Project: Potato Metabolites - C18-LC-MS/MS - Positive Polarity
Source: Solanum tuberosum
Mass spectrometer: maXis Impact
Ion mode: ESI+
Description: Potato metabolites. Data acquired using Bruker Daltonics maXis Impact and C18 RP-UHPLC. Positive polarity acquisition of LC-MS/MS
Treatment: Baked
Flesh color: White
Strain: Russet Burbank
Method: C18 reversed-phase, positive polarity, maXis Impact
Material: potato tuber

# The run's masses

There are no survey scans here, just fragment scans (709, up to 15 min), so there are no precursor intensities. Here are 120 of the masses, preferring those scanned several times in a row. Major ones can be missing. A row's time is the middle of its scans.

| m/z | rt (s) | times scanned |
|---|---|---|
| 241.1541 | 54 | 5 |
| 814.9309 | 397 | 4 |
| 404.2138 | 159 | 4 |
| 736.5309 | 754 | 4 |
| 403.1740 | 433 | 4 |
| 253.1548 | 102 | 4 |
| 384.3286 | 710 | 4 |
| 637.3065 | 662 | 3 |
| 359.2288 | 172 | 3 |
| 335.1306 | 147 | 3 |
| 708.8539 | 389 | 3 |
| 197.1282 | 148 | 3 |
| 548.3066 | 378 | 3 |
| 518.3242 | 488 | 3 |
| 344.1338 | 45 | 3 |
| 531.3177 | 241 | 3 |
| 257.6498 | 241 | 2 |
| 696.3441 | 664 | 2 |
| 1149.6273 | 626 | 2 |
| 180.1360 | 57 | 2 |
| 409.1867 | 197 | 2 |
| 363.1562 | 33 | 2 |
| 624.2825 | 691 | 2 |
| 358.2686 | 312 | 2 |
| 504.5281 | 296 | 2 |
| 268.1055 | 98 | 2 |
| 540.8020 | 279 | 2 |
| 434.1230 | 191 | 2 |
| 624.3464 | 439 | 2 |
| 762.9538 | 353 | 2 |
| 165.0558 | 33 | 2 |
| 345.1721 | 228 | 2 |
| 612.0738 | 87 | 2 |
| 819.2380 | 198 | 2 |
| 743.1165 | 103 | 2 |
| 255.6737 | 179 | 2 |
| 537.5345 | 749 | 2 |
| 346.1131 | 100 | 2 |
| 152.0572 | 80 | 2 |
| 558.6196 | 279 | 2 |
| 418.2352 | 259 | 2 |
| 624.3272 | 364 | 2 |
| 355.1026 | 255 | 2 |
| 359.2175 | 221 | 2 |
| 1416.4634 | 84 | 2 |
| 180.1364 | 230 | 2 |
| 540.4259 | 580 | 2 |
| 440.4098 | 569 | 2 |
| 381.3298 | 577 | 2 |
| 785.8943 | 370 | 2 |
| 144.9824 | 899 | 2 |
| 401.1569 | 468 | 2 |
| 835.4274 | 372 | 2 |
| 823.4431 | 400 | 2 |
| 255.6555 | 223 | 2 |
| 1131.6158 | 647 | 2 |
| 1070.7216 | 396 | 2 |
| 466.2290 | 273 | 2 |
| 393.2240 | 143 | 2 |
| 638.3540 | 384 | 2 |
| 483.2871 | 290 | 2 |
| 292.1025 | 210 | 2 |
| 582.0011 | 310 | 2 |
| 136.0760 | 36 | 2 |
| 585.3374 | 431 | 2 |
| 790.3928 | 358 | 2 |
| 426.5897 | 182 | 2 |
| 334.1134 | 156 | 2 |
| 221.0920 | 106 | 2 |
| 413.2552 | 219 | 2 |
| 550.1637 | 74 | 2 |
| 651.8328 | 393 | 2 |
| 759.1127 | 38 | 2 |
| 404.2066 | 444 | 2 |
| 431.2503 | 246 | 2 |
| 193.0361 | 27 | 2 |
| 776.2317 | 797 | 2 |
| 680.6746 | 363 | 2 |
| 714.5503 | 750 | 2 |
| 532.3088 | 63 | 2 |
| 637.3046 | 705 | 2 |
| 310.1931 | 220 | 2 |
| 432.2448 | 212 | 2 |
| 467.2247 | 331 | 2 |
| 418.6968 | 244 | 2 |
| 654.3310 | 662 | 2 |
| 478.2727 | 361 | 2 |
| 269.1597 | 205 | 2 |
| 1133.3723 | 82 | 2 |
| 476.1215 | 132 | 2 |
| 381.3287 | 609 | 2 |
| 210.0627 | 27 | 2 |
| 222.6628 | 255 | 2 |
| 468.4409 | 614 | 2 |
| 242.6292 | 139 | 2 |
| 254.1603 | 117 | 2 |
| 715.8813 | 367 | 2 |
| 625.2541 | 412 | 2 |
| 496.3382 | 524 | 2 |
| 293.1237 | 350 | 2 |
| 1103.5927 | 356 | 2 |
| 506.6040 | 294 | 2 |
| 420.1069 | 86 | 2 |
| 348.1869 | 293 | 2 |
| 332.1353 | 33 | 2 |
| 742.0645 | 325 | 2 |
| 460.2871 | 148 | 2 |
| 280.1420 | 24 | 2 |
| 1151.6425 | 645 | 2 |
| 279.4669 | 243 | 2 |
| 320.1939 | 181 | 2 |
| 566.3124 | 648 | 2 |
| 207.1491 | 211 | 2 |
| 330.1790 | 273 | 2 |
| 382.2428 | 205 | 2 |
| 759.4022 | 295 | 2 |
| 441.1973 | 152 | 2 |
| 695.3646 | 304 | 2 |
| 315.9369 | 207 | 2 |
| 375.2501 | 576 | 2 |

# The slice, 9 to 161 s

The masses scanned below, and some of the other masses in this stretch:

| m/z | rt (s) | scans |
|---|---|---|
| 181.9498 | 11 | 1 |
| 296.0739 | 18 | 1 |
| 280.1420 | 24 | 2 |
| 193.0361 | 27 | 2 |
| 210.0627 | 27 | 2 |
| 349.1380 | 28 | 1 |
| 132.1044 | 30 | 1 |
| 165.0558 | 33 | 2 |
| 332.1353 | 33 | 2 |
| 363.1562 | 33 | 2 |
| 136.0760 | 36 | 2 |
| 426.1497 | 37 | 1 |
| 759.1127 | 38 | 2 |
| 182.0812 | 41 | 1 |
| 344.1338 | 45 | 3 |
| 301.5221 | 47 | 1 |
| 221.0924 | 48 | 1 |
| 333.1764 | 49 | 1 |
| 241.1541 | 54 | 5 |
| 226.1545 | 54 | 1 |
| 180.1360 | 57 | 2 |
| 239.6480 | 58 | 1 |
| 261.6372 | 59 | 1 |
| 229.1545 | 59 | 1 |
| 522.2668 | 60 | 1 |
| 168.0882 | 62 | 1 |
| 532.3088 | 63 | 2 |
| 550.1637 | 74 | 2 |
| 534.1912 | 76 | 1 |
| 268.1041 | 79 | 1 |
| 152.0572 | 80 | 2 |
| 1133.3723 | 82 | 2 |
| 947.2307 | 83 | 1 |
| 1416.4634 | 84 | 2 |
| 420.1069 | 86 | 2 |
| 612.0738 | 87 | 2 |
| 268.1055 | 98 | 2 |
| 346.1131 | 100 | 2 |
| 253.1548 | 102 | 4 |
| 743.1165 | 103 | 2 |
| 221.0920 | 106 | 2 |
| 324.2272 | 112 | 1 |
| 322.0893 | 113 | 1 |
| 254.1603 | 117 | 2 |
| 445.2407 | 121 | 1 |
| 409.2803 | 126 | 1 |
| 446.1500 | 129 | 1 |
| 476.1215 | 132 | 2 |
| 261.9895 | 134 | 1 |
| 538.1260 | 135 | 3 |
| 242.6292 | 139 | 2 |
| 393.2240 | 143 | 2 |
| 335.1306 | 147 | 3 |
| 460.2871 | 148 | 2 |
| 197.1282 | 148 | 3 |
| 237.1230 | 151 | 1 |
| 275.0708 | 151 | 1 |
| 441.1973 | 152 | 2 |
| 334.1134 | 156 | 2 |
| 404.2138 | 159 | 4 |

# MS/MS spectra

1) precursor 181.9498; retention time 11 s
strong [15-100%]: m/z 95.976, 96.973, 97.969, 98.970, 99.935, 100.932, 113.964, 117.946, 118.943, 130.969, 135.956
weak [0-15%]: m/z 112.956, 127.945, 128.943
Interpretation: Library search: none. Formula: undetermined.

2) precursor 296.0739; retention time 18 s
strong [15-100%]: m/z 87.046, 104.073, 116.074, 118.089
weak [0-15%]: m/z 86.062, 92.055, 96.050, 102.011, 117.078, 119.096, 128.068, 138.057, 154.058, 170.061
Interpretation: Ion formula probably C11H15NNaO7+. This ion alone may not settle the call. Much of the strong signal is not assigned to this ion.

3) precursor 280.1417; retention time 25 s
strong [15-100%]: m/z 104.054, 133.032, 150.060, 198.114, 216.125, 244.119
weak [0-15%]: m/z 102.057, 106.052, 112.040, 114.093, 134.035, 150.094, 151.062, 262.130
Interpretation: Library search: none. Formula: undetermined. Precursor loses H2O to 262.130, 2 H2O to 244.119, CH2O2 + H2O to 216.125.

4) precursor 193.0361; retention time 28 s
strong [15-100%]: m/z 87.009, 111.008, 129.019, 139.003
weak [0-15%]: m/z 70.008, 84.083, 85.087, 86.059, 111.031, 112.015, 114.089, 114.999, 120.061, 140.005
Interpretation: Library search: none. Formula: undetermined. Precursor loses 3 H2O to 139.003, CH2O2 + H2O to 129.019. Low-mass fragments fit 129.019 C5H5O4+, 86.059 C4H8NO+.

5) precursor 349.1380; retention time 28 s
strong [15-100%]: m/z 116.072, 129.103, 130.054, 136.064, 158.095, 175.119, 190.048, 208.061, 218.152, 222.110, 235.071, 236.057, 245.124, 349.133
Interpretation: Likely formula C12H20N4O8 ([M+H]+, ion C12H21N4O8+). A better scan would help confirm this. Estimated probability 0.71.
Candidates for C12H20N4O8 [M+H]+, with the chance of each:
- 0.16 N=C(N)NCCCC(NC(=O)C(O)(CC(=O)O)CC(=O)O)C(=O)O
- 0.04 N2-(2-Carboxymethyl-2-hydroxysuccinoyl)arginine, COC(=O)C(O)(CC(=O)O)C(=O)NC(CCCNC(=N)N)C(=O)O
- 0.80 something else
Peak formulas, by exact mass:
- m/z 349.133 C12H21N4O8+ (precursor)
- m/z 245.124 C9H17N4O4+
- m/z 236.057 C11H10NO5+
- m/z 235.071 C11H11N2O4+
- m/z 208.061 C10H10NO4+
- m/z 175.119 C6H15N4O2+
- m/z 136.064 C7H8N2O+•

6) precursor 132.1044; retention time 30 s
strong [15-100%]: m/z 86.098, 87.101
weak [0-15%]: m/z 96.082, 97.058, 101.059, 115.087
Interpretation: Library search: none. Formula: undetermined. Precursor loses CH2O2 to 86.098.

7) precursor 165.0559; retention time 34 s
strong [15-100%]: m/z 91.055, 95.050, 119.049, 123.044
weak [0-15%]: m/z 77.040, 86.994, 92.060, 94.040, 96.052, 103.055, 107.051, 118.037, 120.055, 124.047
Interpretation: The ion is C9H9O3+. A better scan would help confirm this. Estimated probability 0.93.
Peak formulas, by exact mass:
- m/z 123.044 C7H7O2+ (C2H2O lost)
- m/z 119.049 C8H7O+ (CH2O2 lost)
- m/z 103.055 C8H7+ (CH2O3 lost)
- m/z 91.055 C7H7+ (C2H2O3 lost)

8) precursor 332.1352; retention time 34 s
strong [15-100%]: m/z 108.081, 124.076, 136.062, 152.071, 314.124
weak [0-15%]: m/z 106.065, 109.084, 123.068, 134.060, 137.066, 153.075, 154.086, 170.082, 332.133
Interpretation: [M+H]+ of C14H21NO8; a weak lead is Pyridoxine + O-Hex, Cc1ncc(COC2OC(CO)C(O)C(O)C2O)c(CO)c1O or something close to it. Estimated probability 0.58.
Candidates for C14H21NO8 [M+H]+, with the chance of each:
- 0.15 Pyridoxine + O-Hex, Cc1ncc(COC2OC(CO)C(O)C(O)C2O)c(CO)c1O
- 0.08 Cc1ncc(COCC2OC(O)C(O)C(O)C2O)c(CO)c1O
- 0.04 Cc1ncc(COC2(CO)OC(CO)C(O)C2O)c(CO)c1O
- 0.73 something else
Peak formulas, by exact mass:
- m/z 332.133 C14H22NO8+ (precursor)
- m/z 314.124 C14H20NO7+ (H2O lost)
- m/z 152.071 C8H10NO2+
- m/z 134.060 C8H8NO+
- m/z 124.076 C7H10NO+
- m/z 108.081 C7H10N+
- m/z 106.065 C7H8N+

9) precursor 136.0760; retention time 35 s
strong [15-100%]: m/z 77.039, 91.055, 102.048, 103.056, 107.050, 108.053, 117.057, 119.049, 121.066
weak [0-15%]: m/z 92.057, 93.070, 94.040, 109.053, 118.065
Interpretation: The ion is C8H10NO+. A better scan would help confirm this.

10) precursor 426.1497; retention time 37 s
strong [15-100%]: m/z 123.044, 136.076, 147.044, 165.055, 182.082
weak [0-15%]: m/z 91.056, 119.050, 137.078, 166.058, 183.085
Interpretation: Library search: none. Candidate ion formulas, none certain: C18H24N3O9+, score 0.27.

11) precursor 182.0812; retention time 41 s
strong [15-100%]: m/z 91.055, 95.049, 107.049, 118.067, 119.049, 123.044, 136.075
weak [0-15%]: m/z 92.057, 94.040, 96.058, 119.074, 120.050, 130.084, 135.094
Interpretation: Tentative: Tyrosine (C9H11NO3, [M+H]+), NC(Cc1ccc(O)cc1)C(=O)O, or a close isomer. Could also be 3-Hydroxyphenylalanine (NC(Cc1cccc(O)c1)C(=O)O).
Peak formulas, by exact mass:
- m/z 136.075 C8H10NO+ (CH2O2 lost)
- m/z 123.044 C7H7O2+ (C2H5NO lost)
- m/z 119.049 C8H7O+ (CH5NO2 lost)
- m/z 107.049 C7H7O+ (C2H5NO2 lost)
- m/z 95.049 C6H7O+ (C3H5NO2 lost)
- m/z 91.055 C7H7+ (C2H5NO3 lost)

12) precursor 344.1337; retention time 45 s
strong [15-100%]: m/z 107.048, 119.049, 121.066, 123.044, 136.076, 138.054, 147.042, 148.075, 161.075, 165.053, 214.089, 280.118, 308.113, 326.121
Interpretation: [M+H]+ of C15H21NO8; probably N-Fructosyl tyrosine, O=C(O)C(Cc1ccc(O)cc1)NCC1(O)OC(CO)C(O)C1O or a near isomer. Estimated probability 0.77. Class: Carboxylic acids and derivatives.
Candidates for C15H21NO8 [M+H]+, with the chance of each:
- 0.16 N-(1-deoxy-fructopyranos-1-yl)-tyrosine betaine, O=C(O)C(Cc1ccc(O)cc1)NCC1(O)OCC(O)C(O)C1O
- 0.16 N-Fructosyl tyrosine, O=C(O)C(Cc1ccc(O)cc1)NCC1(O)OC(CO)C(O)C1O
- 0.04 O=C(O)C(Cc1ccc(O)cc1)NCC(=O)C(O)C(O)C(O)CO
- 0.64 something else
Peak formulas, by exact mass:
- m/z 308.113 C15H18NO6+ (2 H2O lost)
- m/z 280.118 C14H18NO5+ (CH2O2 + H2O lost)
- m/z 165.053 C9H9O3+
- m/z 148.075 C9H10NO+
- m/z 136.076 C8H10NO+
- m/z 123.044 C7H7O2+
- m/z 119.049 C8H7O+
- m/z 107.048 C7H7O+

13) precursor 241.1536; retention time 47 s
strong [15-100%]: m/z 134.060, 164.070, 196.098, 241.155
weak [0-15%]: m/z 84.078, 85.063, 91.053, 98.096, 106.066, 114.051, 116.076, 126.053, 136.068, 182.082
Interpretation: Ion formula probably C12H21N2O3+. A better scan would help confirm this.

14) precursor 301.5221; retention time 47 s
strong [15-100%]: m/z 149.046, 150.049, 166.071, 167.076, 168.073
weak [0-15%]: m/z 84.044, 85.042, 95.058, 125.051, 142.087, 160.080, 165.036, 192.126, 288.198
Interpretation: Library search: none. Formula: undetermined. Low-mass fragments fit 84.044 C4H6NO+.

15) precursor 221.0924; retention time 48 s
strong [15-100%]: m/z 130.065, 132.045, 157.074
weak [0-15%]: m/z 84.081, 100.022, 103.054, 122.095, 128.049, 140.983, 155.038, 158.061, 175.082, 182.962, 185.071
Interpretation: Likely formula C11H12N2O3 ([M+H]+, ion C11H13N2O3+). Estimated probability 0.98.
Candidates for C11H12N2O3 [M+H]+, with the chance of each:
- 0.24 Oxindolylalanine, NC(CC1C(=O)Nc2ccccc21)C(=O)O
- 0.14 O=C(O)C1CC2(O)c3ccccc3NC2N1
- 0.12 O=CC1CC2(O)c3ccccc3NC2(O)N1
- 0.05 O=C(O)C1CNC2Nc3ccccc3C21O
- 0.03 O=CNCCC1(O)C(=O)Nc2ccccc21 (in silico)
- 0.42 something else
Peak formulas, by exact mass:
- m/z 185.071 C11H9N2O+ (2 H2O lost)
- m/z 158.061 C10H8NO+ (CH5NO2 lost)
- m/z 132.045 C8H6NO+ (C3H7NO2 lost)
- m/z 130.065 C9H8N+ (C2H5NO3 lost)
- m/z 128.049 C9H6N+ (C2H7NO3 lost)
- m/z 103.054 C8H7+
- m/z 84.081 C5H10N+

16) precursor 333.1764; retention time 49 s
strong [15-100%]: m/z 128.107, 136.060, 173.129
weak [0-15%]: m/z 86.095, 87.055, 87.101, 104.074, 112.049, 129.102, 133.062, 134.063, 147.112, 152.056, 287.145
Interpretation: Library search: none. Formula: undetermined. Low-mass fragments fit 147.112 C6H15N2O2+, 87.055 C3H7N2O+, 86.095 C5H12N+.

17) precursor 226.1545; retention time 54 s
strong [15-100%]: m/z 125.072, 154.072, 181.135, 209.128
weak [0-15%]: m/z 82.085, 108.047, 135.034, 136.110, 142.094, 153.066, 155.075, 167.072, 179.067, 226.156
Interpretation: Ion formula probably C11H20N3O2+. A better scan would help confirm this. Estimated probability 0.79.
Peak formulas, by exact mass:
- m/z 226.156 C11H20N3O2+ (precursor)
- m/z 209.128 C11H17N2O2+ (NH3 lost)
- m/z 153.066 C7H9N2O2+ (C4H11N lost)
- m/z 125.072 C6H9N2O+

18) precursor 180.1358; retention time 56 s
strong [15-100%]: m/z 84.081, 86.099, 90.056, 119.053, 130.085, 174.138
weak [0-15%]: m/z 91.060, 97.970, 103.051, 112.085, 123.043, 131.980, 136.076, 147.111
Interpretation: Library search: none. Formula: undetermined. Low-mass fragments fit 90.056 C3H8NO2+, 84.081 C5H10N+. Possible markers: 84.081 (lysine or pipecolate immonium).

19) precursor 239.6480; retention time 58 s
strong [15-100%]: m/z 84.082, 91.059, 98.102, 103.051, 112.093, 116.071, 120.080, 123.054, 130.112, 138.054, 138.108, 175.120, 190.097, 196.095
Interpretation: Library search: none. Formula: undetermined.

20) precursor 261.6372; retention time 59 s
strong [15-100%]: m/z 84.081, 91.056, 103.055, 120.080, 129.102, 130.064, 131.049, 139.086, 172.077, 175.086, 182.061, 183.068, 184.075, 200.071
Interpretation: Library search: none. Formula: undetermined.

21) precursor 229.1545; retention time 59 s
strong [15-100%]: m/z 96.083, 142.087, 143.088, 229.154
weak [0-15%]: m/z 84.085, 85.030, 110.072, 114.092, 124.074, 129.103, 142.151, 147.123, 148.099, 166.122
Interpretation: Ion formula probably C11H21N2O3+. Estimated probability 0.53.
Peak formulas, by exact mass:
- m/z 229.154 C11H21N2O3+ (precursor)
- m/z 166.122 C10H16NO+ (CH5NO2 lost)
- m/z 142.087 C7H12NO2+ (C4H9NO lost)

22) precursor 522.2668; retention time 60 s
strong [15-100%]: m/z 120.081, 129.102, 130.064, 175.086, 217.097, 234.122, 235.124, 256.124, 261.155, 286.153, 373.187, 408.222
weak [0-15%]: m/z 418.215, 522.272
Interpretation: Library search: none. Candidate ion formulas, none certain: C23H44N3O6S2+, score 0.09.

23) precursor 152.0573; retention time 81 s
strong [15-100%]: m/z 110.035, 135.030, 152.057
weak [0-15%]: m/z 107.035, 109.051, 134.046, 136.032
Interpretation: guanine, C5H5N5O, [M+H]+, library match (level 2). SMILES Nc1nc(=O)c2[nH]cnc2[nH]1 Alternative with the same formula: Isoguanine (Nc1nc(=O)[nH]c2nc[nH]c12).
Peak formulas, by exact mass:
- m/z 152.057 C5H6N5O+ (precursor)
- m/z 135.030 C5H3N4O+ (NH3 lost)
- m/z 134.046 C5H4N5+ (H2O lost)
- m/z 110.035 C4H4N3O+ (CH2N2 lost)
- m/z 109.051 C4H5N4+ (HNCO lost)

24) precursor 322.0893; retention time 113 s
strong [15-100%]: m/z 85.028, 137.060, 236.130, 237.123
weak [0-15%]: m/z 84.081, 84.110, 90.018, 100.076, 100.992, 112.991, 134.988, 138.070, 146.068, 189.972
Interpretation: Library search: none. Formula: undetermined. Low-mass fragments fit 100.076 C5H10NO+, 85.028 C4H5O2+, 84.081 C5H10N+.

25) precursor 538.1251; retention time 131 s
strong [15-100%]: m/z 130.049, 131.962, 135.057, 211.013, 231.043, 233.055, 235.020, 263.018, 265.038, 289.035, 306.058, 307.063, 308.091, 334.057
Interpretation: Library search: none. Formula: undetermined. Low-mass fragments fit 130.049 C5H8NO3+.

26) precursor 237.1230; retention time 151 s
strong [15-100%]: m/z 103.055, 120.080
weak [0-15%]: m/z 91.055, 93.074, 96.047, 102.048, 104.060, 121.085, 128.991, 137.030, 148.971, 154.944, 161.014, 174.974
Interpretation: Likely formula C12H16N2O3 ([M+H]+, ion C12H17N2O3+). Estimated probability 0.97. Class: Carboxylic acids and derivatives.
Peak formulas, by exact mass:
- m/z 103.055 C8H7+
- m/z 91.055 C7H7+

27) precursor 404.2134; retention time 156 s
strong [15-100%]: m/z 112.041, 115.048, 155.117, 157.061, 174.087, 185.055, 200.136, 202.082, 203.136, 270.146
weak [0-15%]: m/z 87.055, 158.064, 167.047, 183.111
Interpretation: Likely formula C16H29N5O7 ([M+H]+, ion C16H30N5O7+). Estimated probability 0.93.
Candidates for C16H29N5O7 [M+H]+, with the chance of each:
- 0.12 CC(C)CC(NC(=O)C(CC(N)=O)NC(=O)C(N)CO)C(=O)NC(C)C(=O)O (in silico)
- 0.04 CCC(C)C(NC(=O)C(CC(N)=O)NC(=O)C(N)CO)C(=O)NC(C)C(=O)O (in silico)
- 0.84 something else
Peak formulas, by exact mass:
- m/z 202.082 C7H12N3O4+
- m/z 185.055 C7H9N2O4+
- m/z 183.111 C7H13N5O+•
- m/z 174.087 C6H12N3O3+
- m/z 157.061 C6H9N2O3+
- m/z 155.117 C8H15N2O+
- m/z 87.055 C3H7N2O+

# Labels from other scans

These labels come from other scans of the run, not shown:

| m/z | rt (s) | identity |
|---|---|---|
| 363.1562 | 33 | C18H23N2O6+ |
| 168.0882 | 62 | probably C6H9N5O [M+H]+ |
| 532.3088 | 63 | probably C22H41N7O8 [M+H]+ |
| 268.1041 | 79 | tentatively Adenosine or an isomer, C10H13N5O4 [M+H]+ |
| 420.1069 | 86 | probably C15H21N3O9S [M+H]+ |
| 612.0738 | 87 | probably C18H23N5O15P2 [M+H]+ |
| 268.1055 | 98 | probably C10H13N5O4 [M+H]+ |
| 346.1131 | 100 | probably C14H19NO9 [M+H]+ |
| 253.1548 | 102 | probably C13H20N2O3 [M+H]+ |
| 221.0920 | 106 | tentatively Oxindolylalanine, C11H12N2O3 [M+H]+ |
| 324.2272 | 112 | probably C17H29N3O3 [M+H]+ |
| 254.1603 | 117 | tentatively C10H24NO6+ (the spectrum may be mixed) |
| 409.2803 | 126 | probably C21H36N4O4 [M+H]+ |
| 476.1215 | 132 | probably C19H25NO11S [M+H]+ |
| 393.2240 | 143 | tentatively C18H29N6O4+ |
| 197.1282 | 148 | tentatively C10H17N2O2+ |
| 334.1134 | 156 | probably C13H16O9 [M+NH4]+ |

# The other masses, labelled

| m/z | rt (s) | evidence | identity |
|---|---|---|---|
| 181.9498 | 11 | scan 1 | unknown |
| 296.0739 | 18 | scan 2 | tentatively C11H15NNaO7+ (the spectrum may be mixed) |
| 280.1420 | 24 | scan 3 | unknown |
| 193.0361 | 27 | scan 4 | unknown |
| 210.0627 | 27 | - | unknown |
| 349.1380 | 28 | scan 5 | probably C12H20N4O8 [M+H]+ |
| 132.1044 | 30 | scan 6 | unknown |
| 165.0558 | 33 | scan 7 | probably C9H9O3+ |
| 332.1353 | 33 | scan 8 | tentatively Pyridoxine + O-Hex or an isomer, C14H21NO8 [M+H]+ |
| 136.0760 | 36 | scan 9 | probably C8H10NO+ |
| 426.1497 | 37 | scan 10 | unknown |
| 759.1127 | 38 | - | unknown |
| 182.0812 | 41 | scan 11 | tentatively Tyrosine or an isomer, C9H11NO3 [M+H]+ |
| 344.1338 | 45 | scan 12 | likely N-Fructosyl tyrosine or an isomer, C15H21NO8 [M+H]+ |
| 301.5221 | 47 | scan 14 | unknown |
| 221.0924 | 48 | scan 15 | probably C11H12N2O3 [M+H]+ |
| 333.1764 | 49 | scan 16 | unknown |
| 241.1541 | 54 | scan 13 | tentatively C12H21N2O3+ |
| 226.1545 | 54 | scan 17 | tentatively C11H20N3O2+ |
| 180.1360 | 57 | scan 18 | unknown |
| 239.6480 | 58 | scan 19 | unknown |
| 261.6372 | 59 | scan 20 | unknown |
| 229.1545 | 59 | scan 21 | tentatively C11H21N2O3+ |
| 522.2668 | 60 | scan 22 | unknown |
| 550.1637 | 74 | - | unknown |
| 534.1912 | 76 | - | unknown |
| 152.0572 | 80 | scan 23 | putatively guanine or an isomer, C5H5N5O [M+H]+ |
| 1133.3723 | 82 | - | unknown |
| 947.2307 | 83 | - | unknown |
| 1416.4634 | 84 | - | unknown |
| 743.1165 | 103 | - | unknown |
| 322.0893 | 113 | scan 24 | unknown |
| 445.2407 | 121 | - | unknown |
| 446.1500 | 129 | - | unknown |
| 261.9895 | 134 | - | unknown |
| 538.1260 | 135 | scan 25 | unknown |
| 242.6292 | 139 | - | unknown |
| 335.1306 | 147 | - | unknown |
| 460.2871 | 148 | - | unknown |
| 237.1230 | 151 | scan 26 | probably C12H16N2O3 [M+H]+ |
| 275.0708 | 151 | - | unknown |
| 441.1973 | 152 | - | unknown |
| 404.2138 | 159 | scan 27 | probably C16H29N5O7 [M+H]+ |